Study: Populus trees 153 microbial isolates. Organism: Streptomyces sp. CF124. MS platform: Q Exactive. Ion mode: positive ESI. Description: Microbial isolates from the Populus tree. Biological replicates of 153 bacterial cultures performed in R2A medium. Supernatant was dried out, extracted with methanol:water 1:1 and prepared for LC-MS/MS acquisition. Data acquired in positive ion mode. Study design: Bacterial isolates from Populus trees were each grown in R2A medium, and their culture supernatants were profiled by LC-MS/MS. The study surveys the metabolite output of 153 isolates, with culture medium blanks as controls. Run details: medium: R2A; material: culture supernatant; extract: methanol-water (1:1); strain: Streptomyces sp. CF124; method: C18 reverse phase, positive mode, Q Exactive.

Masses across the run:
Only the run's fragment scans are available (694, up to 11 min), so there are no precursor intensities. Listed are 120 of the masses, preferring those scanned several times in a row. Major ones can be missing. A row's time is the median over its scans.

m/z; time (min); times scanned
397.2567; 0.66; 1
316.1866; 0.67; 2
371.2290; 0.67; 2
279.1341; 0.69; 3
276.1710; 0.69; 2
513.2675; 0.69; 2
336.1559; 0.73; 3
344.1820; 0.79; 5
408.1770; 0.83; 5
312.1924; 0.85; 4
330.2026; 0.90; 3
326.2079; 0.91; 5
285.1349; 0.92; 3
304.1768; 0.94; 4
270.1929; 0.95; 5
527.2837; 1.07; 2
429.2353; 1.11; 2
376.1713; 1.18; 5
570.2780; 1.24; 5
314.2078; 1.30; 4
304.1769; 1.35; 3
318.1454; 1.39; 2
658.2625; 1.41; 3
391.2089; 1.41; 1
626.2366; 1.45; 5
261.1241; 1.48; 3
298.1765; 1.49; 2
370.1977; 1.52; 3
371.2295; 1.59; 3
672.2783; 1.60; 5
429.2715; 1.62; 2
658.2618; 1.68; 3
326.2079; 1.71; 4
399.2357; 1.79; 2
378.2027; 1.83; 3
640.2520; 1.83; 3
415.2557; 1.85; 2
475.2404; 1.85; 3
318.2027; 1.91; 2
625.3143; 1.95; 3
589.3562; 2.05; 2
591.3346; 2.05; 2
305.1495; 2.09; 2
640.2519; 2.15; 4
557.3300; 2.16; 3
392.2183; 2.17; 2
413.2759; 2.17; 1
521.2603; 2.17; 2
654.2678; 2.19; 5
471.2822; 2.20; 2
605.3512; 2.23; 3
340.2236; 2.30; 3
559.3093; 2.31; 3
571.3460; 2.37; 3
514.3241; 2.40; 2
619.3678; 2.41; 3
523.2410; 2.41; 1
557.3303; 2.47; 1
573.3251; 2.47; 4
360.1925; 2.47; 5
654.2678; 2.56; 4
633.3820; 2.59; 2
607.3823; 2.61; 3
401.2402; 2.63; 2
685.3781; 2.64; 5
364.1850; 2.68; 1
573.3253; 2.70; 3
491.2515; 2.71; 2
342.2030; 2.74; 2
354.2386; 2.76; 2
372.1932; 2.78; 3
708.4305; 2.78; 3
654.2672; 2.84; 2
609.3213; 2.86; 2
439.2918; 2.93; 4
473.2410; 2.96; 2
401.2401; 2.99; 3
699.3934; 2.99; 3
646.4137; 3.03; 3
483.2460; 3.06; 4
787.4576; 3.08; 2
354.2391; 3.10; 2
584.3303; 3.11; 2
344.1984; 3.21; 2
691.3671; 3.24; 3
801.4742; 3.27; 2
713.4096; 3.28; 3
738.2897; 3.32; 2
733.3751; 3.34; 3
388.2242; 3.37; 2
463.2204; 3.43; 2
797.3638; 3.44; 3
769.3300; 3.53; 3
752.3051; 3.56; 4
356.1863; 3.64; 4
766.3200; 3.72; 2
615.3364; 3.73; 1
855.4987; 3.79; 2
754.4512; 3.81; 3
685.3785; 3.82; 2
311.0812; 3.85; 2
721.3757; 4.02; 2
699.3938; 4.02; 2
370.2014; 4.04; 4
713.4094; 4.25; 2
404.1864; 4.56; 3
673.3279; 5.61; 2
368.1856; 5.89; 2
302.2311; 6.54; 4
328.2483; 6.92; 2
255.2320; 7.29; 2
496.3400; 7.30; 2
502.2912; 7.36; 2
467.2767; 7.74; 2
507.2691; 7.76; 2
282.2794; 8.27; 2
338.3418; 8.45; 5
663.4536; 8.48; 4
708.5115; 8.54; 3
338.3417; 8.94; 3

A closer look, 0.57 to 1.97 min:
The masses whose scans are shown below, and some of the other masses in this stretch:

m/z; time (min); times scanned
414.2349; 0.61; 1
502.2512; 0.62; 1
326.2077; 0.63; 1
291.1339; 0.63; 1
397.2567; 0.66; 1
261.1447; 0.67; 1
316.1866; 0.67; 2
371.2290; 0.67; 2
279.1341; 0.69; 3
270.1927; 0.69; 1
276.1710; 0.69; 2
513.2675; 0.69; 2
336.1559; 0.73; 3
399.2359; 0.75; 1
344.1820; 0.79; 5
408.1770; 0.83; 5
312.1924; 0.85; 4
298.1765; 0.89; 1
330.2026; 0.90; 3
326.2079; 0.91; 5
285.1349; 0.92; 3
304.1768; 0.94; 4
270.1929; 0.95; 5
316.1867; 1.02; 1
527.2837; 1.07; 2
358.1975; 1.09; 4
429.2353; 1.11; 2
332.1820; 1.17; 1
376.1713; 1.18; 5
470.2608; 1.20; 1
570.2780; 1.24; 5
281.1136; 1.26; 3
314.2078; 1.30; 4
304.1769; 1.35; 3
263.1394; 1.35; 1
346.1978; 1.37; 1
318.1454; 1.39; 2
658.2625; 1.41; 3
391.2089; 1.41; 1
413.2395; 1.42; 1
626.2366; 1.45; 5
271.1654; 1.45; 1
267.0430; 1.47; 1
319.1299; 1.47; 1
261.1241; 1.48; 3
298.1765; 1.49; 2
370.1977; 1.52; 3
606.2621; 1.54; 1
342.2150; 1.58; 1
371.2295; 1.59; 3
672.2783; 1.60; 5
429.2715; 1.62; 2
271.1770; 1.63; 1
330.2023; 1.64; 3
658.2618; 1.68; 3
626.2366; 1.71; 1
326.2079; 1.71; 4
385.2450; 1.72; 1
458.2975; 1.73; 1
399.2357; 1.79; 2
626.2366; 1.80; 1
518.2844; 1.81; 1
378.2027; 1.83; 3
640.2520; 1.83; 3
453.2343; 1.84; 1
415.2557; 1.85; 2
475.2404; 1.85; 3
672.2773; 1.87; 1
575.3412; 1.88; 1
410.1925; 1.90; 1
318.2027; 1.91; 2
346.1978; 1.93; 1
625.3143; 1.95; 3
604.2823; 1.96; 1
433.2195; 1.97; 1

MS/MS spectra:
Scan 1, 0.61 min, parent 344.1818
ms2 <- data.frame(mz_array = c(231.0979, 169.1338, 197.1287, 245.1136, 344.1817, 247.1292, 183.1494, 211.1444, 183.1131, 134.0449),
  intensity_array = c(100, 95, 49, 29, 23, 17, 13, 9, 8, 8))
Fragment formulas: 231.0979 C9H15N2O5+, 197.1287 C10H17N2O2+, 169.1338 C9H17N2O+. Tentatively Pro-Val-Glu, CC(C)C(NC(=O)C1CCCN1)C(=O)NC(CCC(=O)O)C(=O)O or a related isomer (C15H25N3O6, [M+H]+).

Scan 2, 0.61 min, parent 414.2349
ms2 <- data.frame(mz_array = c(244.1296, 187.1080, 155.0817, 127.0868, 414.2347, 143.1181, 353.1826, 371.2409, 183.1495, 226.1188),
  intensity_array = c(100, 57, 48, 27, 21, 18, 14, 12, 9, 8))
Fragments: 244.1296 C10H18N3O4+, 187.1080 C8H15N2O3+, 155.0817 C7H11N2O2+, 127.0868 C6H11N2O+. [M+H]+ of C18H31N5O6; probably CC(N)C(=O)NC(C(=O)NCC(=O)N1CCCC1C(=O)NC(C)C(=O)O)C(C)C or a near isomer.

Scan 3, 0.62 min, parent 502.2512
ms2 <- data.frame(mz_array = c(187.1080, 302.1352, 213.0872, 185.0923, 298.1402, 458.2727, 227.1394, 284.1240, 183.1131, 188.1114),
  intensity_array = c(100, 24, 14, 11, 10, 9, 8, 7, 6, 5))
Assigned product ions: 302.1352 C12H20N3O6+, 213.0872 C9H13N2O4+, 187.1080 C8H15N2O3+. Ion formula probably C21H36N5O9+.

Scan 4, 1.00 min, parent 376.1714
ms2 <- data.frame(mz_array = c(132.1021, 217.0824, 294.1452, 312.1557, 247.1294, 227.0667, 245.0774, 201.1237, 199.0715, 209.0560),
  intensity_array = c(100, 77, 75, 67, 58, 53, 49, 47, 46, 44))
Assigned product ions: 312.1557 C14H22N3O5+, 294.1452 C14H20N3O4+, 217.0824 C8H13N2O5+, 132.1021 C6H14NO2+. Tentatively Asp-Glu-Ile, CCC(C)C(NC(=O)C(CCC(=O)O)NC(=O)C(N)CC(=O)O)C(=O)O or a related isomer (C15H25N3O8, [M+H]+).

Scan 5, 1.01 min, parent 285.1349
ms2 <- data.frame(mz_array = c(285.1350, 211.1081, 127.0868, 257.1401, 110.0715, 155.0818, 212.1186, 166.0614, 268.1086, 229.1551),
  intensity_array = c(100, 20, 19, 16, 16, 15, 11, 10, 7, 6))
Assigned product ions: 257.1401 C14H17N4O+, 212.1186 C13H14N3+, 166.0614 C7H8N3O2+, 155.0818 C7H11N2O2+, 127.0868 C6H11N2O+, 110.0715 C5H8N3+. Ion formula probably C15H17N4O2+.
Candidates, with the chance of each:
  CYCLO(-HIS-PHE), O=C1NC(Cc2cnc[nH]2)C(=O)NC1Cc1ccccc1 as [M+H]+ (27%)
  Phe-his, NC(Cc1ccccc1)C(=O)NC(Cc1cnc[nH]1)C(=O)O as [M+H-H2O]+ (9%)
  not listed (64%)

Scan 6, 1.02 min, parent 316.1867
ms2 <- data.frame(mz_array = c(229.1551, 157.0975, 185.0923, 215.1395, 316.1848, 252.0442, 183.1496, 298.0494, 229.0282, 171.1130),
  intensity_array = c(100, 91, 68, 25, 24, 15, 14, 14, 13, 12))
Fragments: 229.1551 C11H21N2O3+, 215.1395 C10H19N2O3+, 185.0923 C8H13N2O3+, 157.0975 C7H13N2O2+. Tentatively Ser-Pro-Ile, CCC(C)C(NC(=O)C1CCCN1C(=O)C(N)CO)C(=O)O or a related isomer (C14H25N3O5, [M+H]+).
Candidates for C14H25N3O5 [M+H]+, with the chance of each:
  Ser-Pro-Ile, CCC(C)C(NC(=O)C1CCCN1C(=O)C(N)CO)C(=O)O (18%)
  Ser-Pro-Leu, CC(C)CC(NC(=O)C1CCCN1C(=O)C(N)CO)C(=O)O (9%)
  not listed (73%)

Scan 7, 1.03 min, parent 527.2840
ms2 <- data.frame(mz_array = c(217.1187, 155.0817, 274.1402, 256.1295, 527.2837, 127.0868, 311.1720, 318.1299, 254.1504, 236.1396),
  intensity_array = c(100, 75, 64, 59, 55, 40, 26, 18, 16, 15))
Peaks explained: 217.1187 C9H17N2O4+, 155.0817 C7H11N2O2+. Likely formula C23H38N6O8 ([M+H]+, ion C23H39N6O8+).
Candidates for C23H38N6O8 [M+H]+, with the chance of each:
  CC(C)C(NC(=O)C1CCCN1C(=O)CN)C(=O)NCC(=O)N1CCCC1C(=O)NC(C(=O)O)C(C)O (in silico) (11%)
  not listed (89%)

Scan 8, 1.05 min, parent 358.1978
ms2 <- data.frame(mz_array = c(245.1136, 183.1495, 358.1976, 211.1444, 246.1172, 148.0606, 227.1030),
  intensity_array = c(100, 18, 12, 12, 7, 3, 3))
Fragments: 245.1136 C10H17N2O5+, 183.1495 C10H19N2O+. Tentatively Ile-Pro-Glu, CCC(C)C(N)C(=O)N1CCCC1C(=O)NC(CCC(=O)O)C(=O)O or a related isomer (C16H27N3O6, [M+H]+).
Candidates for C16H27N3O6 [M+H]+, with the chance of each:
  Ile-Pro-Glu, CCC(C)C(N)C(=O)N1CCCC1C(=O)NC(CCC(=O)O)C(=O)O (16%)
  Leu-Pro-Glu, CC(C)CC(N)C(=O)N1CCCC1C(=O)NC(CCC(=O)O)C(=O)O (10%)
  not listed (74%)

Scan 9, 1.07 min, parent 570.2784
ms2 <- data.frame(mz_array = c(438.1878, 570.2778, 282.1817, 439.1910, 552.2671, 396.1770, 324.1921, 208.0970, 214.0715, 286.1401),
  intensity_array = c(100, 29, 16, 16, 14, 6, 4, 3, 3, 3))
Peaks explained: 438.1878 C20H28N3O8+, 282.1817 C14H24N3O3+. Likely formula C25H39N5O10 ([M+H]+, ion C25H40N5O10+).
Candidates for C25H39N5O10 [M+H]+, with the chance of each:
  CC(=O)N(O)CCCNC(=O)CC(O)(CC(=O)NCCCNCCCCNC(=O)c1cccc(O)c1O)C(=O)O (in silico) (16%)
  not listed (84%)

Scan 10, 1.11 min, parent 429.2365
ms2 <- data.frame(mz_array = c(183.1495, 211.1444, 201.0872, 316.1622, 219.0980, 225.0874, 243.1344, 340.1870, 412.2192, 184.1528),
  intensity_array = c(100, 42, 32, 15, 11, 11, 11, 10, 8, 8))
Assigned product ions: 211.1444 C11H19N2O2+, 183.1495 C10H19N2O+. Likely formula C19H32N4O7 ([M+H]+, ion C19H33N4O7+).

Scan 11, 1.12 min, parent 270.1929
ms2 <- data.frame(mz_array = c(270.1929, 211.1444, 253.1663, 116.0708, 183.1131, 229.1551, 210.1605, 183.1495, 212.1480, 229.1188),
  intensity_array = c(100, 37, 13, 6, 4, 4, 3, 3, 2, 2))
Assigned ions: 253.1663 C12H21N4O2+, 211.1444 C11H19N2O2+, 183.1131 C9H15N2O2+, 116.0708 C5H10NO2+. Likely formula C12H23N5O2 ([M+H]+, ion C12H24N5O2+).
Candidates for C12H23N5O2 [M+H]+, with the chance of each:
  cyclo(L-Leu-Arg), CC(C)CC1NC(=O)C(CCCNC(=N)N)NC1=O (42%)
  CCC(C)C1NC(=O)C(CCCNC(=N)N)NC1=O (in silico) (4%)
  not listed (54%)

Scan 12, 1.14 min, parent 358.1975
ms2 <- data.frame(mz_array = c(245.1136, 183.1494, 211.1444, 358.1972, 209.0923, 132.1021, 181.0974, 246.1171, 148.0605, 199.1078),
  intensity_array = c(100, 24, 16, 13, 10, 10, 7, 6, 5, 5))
Fragments: 245.1136 C10H17N2O5+, 211.1444 C11H19N2O2+, 209.0923 C10H13N2O3+, 183.1494 C10H19N2O+. Tentatively Ile-Pro-Glu, CCC(C)C(N)C(=O)N1CCCC1C(=O)NC(CCC(=O)O)C(=O)O or a related isomer (C16H27N3O6, [M+H]+).
Candidates for C16H27N3O6 [M+H]+, with the chance of each:
  Ile-Pro-Glu, CCC(C)C(N)C(=O)N1CCCC1C(=O)NC(CCC(=O)O)C(=O)O (16%)
  Leu-Pro-Glu, CC(C)CC(N)C(=O)N1CCCC1C(=O)NC(CCC(=O)O)C(=O)O (10%)
  not listed (74%)

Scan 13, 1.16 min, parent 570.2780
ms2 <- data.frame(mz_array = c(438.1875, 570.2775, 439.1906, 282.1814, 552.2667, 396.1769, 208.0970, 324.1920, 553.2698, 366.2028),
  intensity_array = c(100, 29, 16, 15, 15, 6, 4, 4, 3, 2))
Fragments: 552.2667 C25H38N5O9+, 438.1875 C20H28N3O8+, 396.1769 C18H26N3O7+, 282.1814 C14H24N3O3+. Likely formula C25H39N5O10 ([M+H]+, ion C25H40N5O10+).
Candidates for C25H39N5O10 [M+H]+, with the chance of each:
  CC(=O)N(O)CCCNC(=O)CC(O)(CC(=O)NCCCNCCCCNC(=O)c1cccc(O)c1O)C(=O)O (in silico) (16%)
  not listed (84%)

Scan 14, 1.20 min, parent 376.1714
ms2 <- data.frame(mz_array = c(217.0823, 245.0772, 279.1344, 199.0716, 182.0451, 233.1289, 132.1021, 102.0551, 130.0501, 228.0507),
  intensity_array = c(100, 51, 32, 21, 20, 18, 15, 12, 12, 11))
Assigned ions: 245.0772 C9H13N2O6+, 217.0823 C8H13N2O5+. Likely formula C15H25N3O8 ([M+H]+, ion C15H26N3O8+).

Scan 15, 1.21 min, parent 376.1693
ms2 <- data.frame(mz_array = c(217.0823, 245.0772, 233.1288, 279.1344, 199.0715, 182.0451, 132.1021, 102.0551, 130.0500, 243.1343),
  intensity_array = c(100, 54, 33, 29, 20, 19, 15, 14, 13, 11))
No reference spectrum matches. Ranked ion formulas (unconfirmed): C13H27N3NaO8+, score 0.11. Fragments with one fitting formula: 132.1021 C6H14NO2+, 130.0500 C5H8NO3+, 102.0551 C4H8NO2+.

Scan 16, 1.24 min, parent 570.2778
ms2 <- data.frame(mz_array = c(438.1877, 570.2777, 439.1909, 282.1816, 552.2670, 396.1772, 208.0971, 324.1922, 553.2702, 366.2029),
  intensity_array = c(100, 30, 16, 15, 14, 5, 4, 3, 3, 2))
Peaks explained: 552.2670 C25H38N5O9+, 438.1877 C20H28N3O8+, 396.1772 C18H26N3O7+, 282.1816 C14H24N3O3+. Likely formula C25H39N5O10 ([M+H]+, ion C25H40N5O10+).
Candidates for C25H39N5O10 [M+H]+, with the chance of each:
  CC(=O)N(O)CCCNC(=O)CC(O)(CC(=O)NCCCNCCCCNC(=O)c1cccc(O)c1O)C(=O)O (in silico) (16%)
  not listed (84%)

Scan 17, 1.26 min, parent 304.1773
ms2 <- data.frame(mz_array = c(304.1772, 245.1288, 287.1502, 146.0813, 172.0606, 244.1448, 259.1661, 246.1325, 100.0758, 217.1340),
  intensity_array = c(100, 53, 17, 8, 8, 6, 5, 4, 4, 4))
Fragments: 287.1502 C15H19N4O2+, 245.1288 C14H17N2O2+, 244.1448 C14H18N3O+, 100.0758 C5H10NO+. Tentatively N=C(N)NCCCC1NC(=O)C(Cc2ccccc2)NC1=O or a related isomer (C15H21N5O2, [M+H]+). Likely class: Carboxylic acids and derivatives.

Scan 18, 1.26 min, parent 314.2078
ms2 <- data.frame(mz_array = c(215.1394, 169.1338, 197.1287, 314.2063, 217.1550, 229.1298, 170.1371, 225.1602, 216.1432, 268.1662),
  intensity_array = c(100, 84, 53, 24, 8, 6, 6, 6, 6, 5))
Assigned product ions: 217.1550 C10H21N2O3+, 215.1394 C10H19N2O3+, 197.1287 C10H17N2O2+, 169.1338 C9H17N2O+. Tentatively Pro-Val-Val, CC(C)C(NC(=O)C(NC(=O)C1CCCN1)C(C)C)C(=O)O or a related isomer (C15H27N3O4, [M+H]+).

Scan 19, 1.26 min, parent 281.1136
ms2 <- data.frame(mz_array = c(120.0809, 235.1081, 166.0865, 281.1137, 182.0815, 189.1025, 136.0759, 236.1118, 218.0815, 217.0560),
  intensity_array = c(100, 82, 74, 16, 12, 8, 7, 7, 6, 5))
Assigned product ions: 235.1081 C12H15N2O3+, 166.0865 C9H12NO2+, 120.0809 C8H10N+. Level 3: C13H16N2O5 | [M+H]+ | Asp-Phe or isomer | NC(CC(=O)O)C(O)=NC(Cc1ccccc1)C(=O)O

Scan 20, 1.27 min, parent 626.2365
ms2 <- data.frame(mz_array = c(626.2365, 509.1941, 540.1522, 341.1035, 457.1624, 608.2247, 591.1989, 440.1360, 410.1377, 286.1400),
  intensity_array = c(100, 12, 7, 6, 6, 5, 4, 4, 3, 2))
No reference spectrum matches. No formula scored well. Precursor loses H2O + NH3 to 591.1989.

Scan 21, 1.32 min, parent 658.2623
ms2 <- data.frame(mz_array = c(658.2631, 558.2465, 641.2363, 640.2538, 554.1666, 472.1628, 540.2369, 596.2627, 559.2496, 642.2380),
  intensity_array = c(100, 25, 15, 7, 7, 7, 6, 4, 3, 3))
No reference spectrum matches. No formula scored well. Precursor loses NH3 to 641.2363, H2O to 640.2538.

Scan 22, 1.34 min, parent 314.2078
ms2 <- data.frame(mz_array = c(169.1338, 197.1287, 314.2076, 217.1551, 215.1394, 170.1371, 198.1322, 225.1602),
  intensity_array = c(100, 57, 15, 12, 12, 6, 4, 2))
Fragment formulas: 217.1551 C10H21N2O3+, 197.1287 C10H17N2O2+, 169.1338 C9H17N2O+. [M+H]+ of C15H27N3O4; probably Pro-Val-Val, CC(C)C(NC(=O)C(NC(=O)C1CCCN1)C(C)C)C(=O)O or a near isomer.

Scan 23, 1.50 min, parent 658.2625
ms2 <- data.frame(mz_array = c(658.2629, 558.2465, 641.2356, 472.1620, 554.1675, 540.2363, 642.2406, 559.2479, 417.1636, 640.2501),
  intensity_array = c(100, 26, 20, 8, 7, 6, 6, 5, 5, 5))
Peaks explained: 641.2356 C33H36ClF2N4O5+, 540.2363 C28H35ClN5O4+. C33H39ClF2N5O5+ fits the precursor's mass; [M+H]+ of C33H38ClF2N5O5. Structure not assigned.

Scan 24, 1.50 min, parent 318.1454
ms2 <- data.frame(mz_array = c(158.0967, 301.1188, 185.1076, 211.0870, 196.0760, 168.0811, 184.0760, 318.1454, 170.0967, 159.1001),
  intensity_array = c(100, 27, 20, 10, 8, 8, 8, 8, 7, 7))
Fragment formulas: 301.1188 C16H17N2O4+, 211.0870 C13H11N2O+, 185.1076 C12H13N2+, 158.0967 C11H12N+. Likely formula C16H19N3O4 ([M+H]+, ion C16H20N3O4+).
Candidates for C16H19N3O4 [M+H]+, with the chance of each:
  CC1NC(C(=O)NC(CO)C(=O)O)Cc2c1[nH]c1ccccc21 (in silico) (14%)
  not listed (86%)

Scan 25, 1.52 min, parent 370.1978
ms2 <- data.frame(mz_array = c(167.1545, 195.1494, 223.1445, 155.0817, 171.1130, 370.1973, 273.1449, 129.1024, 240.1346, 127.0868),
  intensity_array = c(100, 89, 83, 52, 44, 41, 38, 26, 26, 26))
Peaks explained: 223.1445 C12H19N2O2+, 195.1494 C11H19N2O+, 167.1545 C10H19N2+. Likely formula C17H27N3O6 ([M+H]+, ion C17H28N3O6+).

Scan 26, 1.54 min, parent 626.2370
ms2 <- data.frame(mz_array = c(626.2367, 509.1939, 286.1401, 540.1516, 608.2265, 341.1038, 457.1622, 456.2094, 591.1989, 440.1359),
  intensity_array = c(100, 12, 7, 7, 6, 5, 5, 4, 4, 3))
Assigned product ions: 608.2265 C29H31FN7O7+, 591.1989 C29H28FN6O7+, 540.1516 C25H23FN5O8+. The ion is best explained as C29H33FN7O8+.

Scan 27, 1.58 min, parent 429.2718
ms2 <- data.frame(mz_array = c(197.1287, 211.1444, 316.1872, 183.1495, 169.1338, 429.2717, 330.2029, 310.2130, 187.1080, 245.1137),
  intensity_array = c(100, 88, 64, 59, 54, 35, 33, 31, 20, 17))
Fragments: 330.2029 C15H28N3O5+, 316.1872 C14H26N3O5+, 211.1444 C11H19N2O2+, 197.1287 C10H17N2O2+, 183.1495 C10H19N2O+, 169.1338 C9H17N2O+. The ion is C20H37N4O6+.

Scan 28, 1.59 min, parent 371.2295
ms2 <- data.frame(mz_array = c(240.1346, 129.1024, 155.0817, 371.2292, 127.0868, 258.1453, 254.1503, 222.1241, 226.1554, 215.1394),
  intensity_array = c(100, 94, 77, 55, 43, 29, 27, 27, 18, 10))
Peaks explained: 258.1453 C11H20N3O4+, 254.1503 C12H20N3O3+, 240.1346 C11H18N3O3+, 155.0817 C7H11N2O2+, 129.1024 C6H13N2O+, 127.0868 C6H11N2O+. Likely formula C17H30N4O5 ([M+H]+, ion C17H31N4O5+).

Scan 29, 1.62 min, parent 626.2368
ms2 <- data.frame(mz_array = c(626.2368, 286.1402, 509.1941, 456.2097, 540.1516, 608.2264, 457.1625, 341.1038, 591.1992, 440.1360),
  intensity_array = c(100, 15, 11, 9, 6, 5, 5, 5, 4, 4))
Fragment formulas: 608.2264 C29H31FN7O7+, 591.1992 C29H28FN6O7+, 540.1516 C25H23FN5O8+. Formula only (level 4): ion C29H33FN7O8+; adduct uncertain.

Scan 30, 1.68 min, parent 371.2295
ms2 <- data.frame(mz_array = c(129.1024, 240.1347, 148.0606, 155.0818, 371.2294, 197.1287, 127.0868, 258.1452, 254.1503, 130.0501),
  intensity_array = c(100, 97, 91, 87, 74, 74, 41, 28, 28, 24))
Fragments: 240.1347 C11H18N3O3+, 155.0818 C7H11N2O2+, 148.0606 C5H10NO4+, 129.1024 C6H13N2O+. Likely formula C17H30N4O5 ([M+H]+, ion C17H31N4O5+).

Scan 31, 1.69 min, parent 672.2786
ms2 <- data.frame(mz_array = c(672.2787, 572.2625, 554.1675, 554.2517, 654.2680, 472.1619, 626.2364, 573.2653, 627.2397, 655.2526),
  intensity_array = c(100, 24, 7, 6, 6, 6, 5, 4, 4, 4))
Fragments: 654.2680 C31H37FN7O8+, 554.1675 C26H25FN5O8+. Formula C31H38FN7O9 ([M+H]+), rings plus double bonds: 16. No structure assigned.

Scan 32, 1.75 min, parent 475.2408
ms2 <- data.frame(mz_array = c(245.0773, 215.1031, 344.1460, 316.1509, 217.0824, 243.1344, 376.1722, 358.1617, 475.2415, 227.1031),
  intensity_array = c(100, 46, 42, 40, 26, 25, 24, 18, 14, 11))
Assigned product ions: 344.1460 C14H22N3O7+, 316.1509 C13H22N3O6+, 245.0773 C9H13N2O6+, 243.1344 C11H19N2O4+, 217.0824 C8H13N2O5+, 215.1031 C9H15N2O4+. Likely formula C20H34N4O9 ([M+H]+, ion C20H35N4O9+). Likely class: Polypeptides.

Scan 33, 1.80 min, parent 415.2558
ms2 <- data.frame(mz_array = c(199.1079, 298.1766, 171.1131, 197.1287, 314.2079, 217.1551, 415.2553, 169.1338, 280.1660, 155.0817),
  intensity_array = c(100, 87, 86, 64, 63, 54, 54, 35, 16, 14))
Assigned ions: 298.1766 C14H24N3O4+, 199.1079 C9H15N2O3+, 171.1131 C8H15N2O2+. Likely formula C19H34N4O6 ([M+H]+, ion C19H35N4O6+). Likely class: Polypeptides.
Candidates for C19H34N4O6 [M+H]+, with the chance of each:
  CC(C)C(NC(=O)C(NC(=O)C1CCCN1C(=O)C(N)C(C)O)C(C)C)C(=O)O (in silico) (18%)
  not listed (82%)

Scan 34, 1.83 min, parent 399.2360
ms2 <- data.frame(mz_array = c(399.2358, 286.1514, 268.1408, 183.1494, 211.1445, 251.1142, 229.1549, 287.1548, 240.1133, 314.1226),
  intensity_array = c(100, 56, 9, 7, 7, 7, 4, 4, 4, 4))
Assigned product ions: 286.1514 C11H20N5O4+, 268.1408 C11H18N5O3+, 183.1494 C10H19N2O+. Likely formula C17H30N6O5 ([M+H]+, ion C17H31N6O5+).

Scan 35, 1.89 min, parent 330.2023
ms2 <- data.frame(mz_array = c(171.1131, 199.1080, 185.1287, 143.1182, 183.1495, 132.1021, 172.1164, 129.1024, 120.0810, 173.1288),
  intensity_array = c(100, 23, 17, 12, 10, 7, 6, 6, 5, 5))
Fragment formulas: 199.1080 C9H15N2O3+, 185.1287 C9H17N2O2+, 171.1131 C8H15N2O2+, 143.1182 C7H15N2O+. Likely formula C15H27N3O5 ([M+H]+, ion C15H28N3O5+).

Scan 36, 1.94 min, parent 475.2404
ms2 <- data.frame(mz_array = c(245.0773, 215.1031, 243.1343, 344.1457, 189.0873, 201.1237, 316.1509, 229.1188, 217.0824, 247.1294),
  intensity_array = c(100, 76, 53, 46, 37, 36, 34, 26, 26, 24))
Fragment formulas: 344.1457 C14H22N3O7+, 316.1509 C13H22N3O6+, 245.0773 C9H13N2O6+, 243.1343 C11H19N2O4+, 215.1031 C9H15N2O4+, 189.0873 C7H13N2O4+. Likely formula C20H34N4O9 ([M+H]+, ion C20H35N4O9+). Likely class: Polypeptides.

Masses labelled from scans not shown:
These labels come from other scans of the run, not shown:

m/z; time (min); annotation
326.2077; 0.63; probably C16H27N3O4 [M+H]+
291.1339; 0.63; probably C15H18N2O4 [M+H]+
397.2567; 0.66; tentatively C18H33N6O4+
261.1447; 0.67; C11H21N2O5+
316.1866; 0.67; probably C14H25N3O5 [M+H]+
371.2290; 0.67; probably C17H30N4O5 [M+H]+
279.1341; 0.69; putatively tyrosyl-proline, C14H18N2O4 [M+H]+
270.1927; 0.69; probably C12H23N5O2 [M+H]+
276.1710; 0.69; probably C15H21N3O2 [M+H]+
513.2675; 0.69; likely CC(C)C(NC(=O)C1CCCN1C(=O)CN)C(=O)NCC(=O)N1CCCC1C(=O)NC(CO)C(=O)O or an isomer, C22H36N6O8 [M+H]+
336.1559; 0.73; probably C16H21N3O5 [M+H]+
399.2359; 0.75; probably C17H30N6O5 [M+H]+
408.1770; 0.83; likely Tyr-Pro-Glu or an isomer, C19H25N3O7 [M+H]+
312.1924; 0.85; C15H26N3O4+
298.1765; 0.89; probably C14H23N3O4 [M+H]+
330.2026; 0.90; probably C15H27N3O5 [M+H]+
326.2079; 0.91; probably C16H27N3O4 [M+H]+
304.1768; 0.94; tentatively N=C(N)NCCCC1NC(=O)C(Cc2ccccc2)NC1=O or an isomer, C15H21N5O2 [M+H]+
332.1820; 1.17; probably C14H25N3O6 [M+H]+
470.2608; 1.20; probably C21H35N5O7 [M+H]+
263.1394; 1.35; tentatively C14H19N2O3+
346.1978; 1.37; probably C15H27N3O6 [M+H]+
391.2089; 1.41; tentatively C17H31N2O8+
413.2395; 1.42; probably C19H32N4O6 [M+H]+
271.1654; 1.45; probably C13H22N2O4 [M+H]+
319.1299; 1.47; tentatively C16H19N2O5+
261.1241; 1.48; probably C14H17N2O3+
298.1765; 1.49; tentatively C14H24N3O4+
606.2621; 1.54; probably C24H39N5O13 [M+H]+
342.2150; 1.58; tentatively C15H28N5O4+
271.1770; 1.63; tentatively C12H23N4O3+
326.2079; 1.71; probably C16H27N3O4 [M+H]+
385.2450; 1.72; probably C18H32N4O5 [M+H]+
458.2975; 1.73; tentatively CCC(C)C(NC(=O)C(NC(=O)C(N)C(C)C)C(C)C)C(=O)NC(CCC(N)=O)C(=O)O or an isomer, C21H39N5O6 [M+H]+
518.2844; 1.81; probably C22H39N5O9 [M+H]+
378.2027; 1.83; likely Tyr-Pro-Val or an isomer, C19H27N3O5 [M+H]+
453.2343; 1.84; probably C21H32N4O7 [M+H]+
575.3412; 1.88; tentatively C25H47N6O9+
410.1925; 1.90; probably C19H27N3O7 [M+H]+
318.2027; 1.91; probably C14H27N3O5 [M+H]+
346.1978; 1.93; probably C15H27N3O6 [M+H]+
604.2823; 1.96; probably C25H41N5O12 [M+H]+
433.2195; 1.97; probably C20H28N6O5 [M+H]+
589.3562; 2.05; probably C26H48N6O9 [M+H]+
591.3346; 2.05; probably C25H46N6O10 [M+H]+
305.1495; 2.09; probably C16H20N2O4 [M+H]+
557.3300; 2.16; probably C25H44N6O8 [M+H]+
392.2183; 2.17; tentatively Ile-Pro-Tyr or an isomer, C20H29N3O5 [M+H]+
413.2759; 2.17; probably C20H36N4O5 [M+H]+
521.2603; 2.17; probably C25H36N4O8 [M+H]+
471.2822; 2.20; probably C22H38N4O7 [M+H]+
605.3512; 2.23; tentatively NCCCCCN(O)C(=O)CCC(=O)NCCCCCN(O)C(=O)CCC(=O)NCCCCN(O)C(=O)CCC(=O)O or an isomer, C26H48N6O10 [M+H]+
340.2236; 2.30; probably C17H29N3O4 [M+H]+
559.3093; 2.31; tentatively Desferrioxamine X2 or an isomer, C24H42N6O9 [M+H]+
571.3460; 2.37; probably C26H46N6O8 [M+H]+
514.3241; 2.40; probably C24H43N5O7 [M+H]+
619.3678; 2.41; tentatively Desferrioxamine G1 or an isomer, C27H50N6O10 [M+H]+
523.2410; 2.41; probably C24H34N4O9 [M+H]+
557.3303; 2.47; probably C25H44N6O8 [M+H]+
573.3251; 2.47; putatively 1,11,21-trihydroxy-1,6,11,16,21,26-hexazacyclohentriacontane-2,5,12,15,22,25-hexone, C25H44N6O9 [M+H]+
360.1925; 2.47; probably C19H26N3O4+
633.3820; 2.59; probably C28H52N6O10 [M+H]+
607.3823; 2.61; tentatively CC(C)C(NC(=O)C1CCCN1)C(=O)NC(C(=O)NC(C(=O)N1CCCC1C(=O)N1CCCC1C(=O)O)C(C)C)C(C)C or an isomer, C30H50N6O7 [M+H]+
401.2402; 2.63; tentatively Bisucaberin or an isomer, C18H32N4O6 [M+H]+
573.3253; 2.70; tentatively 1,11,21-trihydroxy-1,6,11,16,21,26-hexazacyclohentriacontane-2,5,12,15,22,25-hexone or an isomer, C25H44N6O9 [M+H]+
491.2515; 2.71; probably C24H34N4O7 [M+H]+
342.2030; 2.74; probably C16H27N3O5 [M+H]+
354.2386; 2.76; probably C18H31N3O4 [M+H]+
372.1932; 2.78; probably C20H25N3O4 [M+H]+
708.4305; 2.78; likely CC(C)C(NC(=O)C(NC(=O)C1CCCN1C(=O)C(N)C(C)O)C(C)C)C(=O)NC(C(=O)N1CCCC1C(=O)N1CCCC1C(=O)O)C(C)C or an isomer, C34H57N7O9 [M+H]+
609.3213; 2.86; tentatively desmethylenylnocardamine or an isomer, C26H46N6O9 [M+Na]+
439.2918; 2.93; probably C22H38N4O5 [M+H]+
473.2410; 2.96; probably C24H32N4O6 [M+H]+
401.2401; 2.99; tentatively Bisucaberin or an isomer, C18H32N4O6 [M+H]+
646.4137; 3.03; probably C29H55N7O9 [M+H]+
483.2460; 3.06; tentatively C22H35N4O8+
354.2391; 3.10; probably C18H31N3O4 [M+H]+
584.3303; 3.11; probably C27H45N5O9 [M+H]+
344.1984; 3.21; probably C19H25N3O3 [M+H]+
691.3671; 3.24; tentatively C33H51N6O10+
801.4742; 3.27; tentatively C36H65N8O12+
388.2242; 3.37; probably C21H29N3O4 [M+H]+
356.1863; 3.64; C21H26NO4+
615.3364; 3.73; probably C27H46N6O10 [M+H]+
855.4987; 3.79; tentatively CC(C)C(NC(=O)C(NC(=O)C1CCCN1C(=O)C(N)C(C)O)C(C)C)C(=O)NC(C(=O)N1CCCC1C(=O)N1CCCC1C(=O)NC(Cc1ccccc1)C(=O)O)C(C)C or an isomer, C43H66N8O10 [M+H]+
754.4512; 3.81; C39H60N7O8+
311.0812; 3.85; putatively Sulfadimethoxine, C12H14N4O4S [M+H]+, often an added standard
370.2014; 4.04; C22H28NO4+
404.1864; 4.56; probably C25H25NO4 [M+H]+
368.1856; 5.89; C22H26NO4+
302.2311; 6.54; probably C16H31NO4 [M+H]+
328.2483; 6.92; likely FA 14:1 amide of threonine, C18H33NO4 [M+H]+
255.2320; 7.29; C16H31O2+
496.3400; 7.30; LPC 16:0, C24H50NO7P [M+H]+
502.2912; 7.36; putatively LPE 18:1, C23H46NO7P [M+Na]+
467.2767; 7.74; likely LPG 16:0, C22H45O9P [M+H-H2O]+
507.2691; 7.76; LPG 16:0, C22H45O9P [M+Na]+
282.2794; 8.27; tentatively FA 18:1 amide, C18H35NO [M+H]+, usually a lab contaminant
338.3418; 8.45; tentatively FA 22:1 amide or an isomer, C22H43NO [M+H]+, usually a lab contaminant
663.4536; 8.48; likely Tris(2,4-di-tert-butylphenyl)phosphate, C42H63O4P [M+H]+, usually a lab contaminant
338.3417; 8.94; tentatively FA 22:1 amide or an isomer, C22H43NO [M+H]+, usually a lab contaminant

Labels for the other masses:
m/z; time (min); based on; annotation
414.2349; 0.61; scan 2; likely CC(N)C(=O)NC(C(=O)NCC(=O)N1CCCC1C(=O)NC(C)C(=O)O)C(C)C or an isomer, C18H31N5O6 [M+H]+
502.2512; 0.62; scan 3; tentatively C21H36N5O9+
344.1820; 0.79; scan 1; tentatively Pro-Val-Glu or an isomer, C15H25N3O6 [M+H]+
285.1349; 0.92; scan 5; tentatively C15H17N4O2+
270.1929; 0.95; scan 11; probably C12H23N5O2 [M+H]+
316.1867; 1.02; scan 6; tentatively Ser-Pro-Ile or an isomer, C14H25N3O5 [M+H]+
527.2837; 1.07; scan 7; probably C23H38N6O8 [M+H]+
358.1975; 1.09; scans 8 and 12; tentatively Ile-Pro-Glu or an isomer, C16H27N3O6 [M+H]+
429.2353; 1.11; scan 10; probably C19H32N4O7 [M+H]+
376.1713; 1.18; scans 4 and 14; tentatively Asp-Glu-Ile or an isomer, C15H25N3O8 [M+H]+
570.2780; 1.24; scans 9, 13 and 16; probably C25H39N5O10 [M+H]+
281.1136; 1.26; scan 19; tentatively Asp-Phe or an isomer, C13H16N2O5 [M+H]+
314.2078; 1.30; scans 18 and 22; likely Pro-Val-Val or an isomer, C15H27N3O4 [M+H]+
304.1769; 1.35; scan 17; tentatively N=C(N)NCCCC1NC(=O)C(Cc2ccccc2)NC1=O or an isomer, C15H21N5O2 [M+H]+
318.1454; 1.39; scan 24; probably C16H19N3O4 [M+H]+
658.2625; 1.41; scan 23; probably C33H38ClF2N5O5 [M+H]+
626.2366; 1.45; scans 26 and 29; C29H33FN7O8+
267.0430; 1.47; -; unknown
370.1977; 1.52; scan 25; probably C17H27N3O6 [M+H]+
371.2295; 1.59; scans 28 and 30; probably C17H30N4O5 [M+H]+
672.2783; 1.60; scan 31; probably C31H38FN7O9 [M+H]+
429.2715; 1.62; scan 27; C20H37N4O6+
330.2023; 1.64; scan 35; probably C15H27N3O5 [M+H]+
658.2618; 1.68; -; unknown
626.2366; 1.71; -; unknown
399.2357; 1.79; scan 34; probably C17H30N6O5 [M+H]+
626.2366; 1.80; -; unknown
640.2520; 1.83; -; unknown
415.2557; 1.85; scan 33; probably C19H34N4O6 [M+H]+
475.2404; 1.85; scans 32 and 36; probably C20H34N4O9 [M+H]+
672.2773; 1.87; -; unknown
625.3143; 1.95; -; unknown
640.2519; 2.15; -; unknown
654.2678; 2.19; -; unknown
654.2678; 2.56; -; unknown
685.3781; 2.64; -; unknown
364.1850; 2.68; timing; probably [M+Na]+ of the molecule that gives 342.2030 (C16H27N3O5)
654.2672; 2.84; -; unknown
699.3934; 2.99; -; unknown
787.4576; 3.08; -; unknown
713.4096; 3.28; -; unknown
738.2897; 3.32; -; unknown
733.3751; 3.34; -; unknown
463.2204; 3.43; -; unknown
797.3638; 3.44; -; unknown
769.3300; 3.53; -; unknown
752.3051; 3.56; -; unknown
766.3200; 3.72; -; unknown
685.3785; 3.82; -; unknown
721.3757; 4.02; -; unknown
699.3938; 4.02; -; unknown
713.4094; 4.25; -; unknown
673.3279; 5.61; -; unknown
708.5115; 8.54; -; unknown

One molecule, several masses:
- At 2.74 min, 2 masses probably come from one molecule, C16H27N3O5: 342.2030 [M+H]+ and 364.1850 [M+Na]+.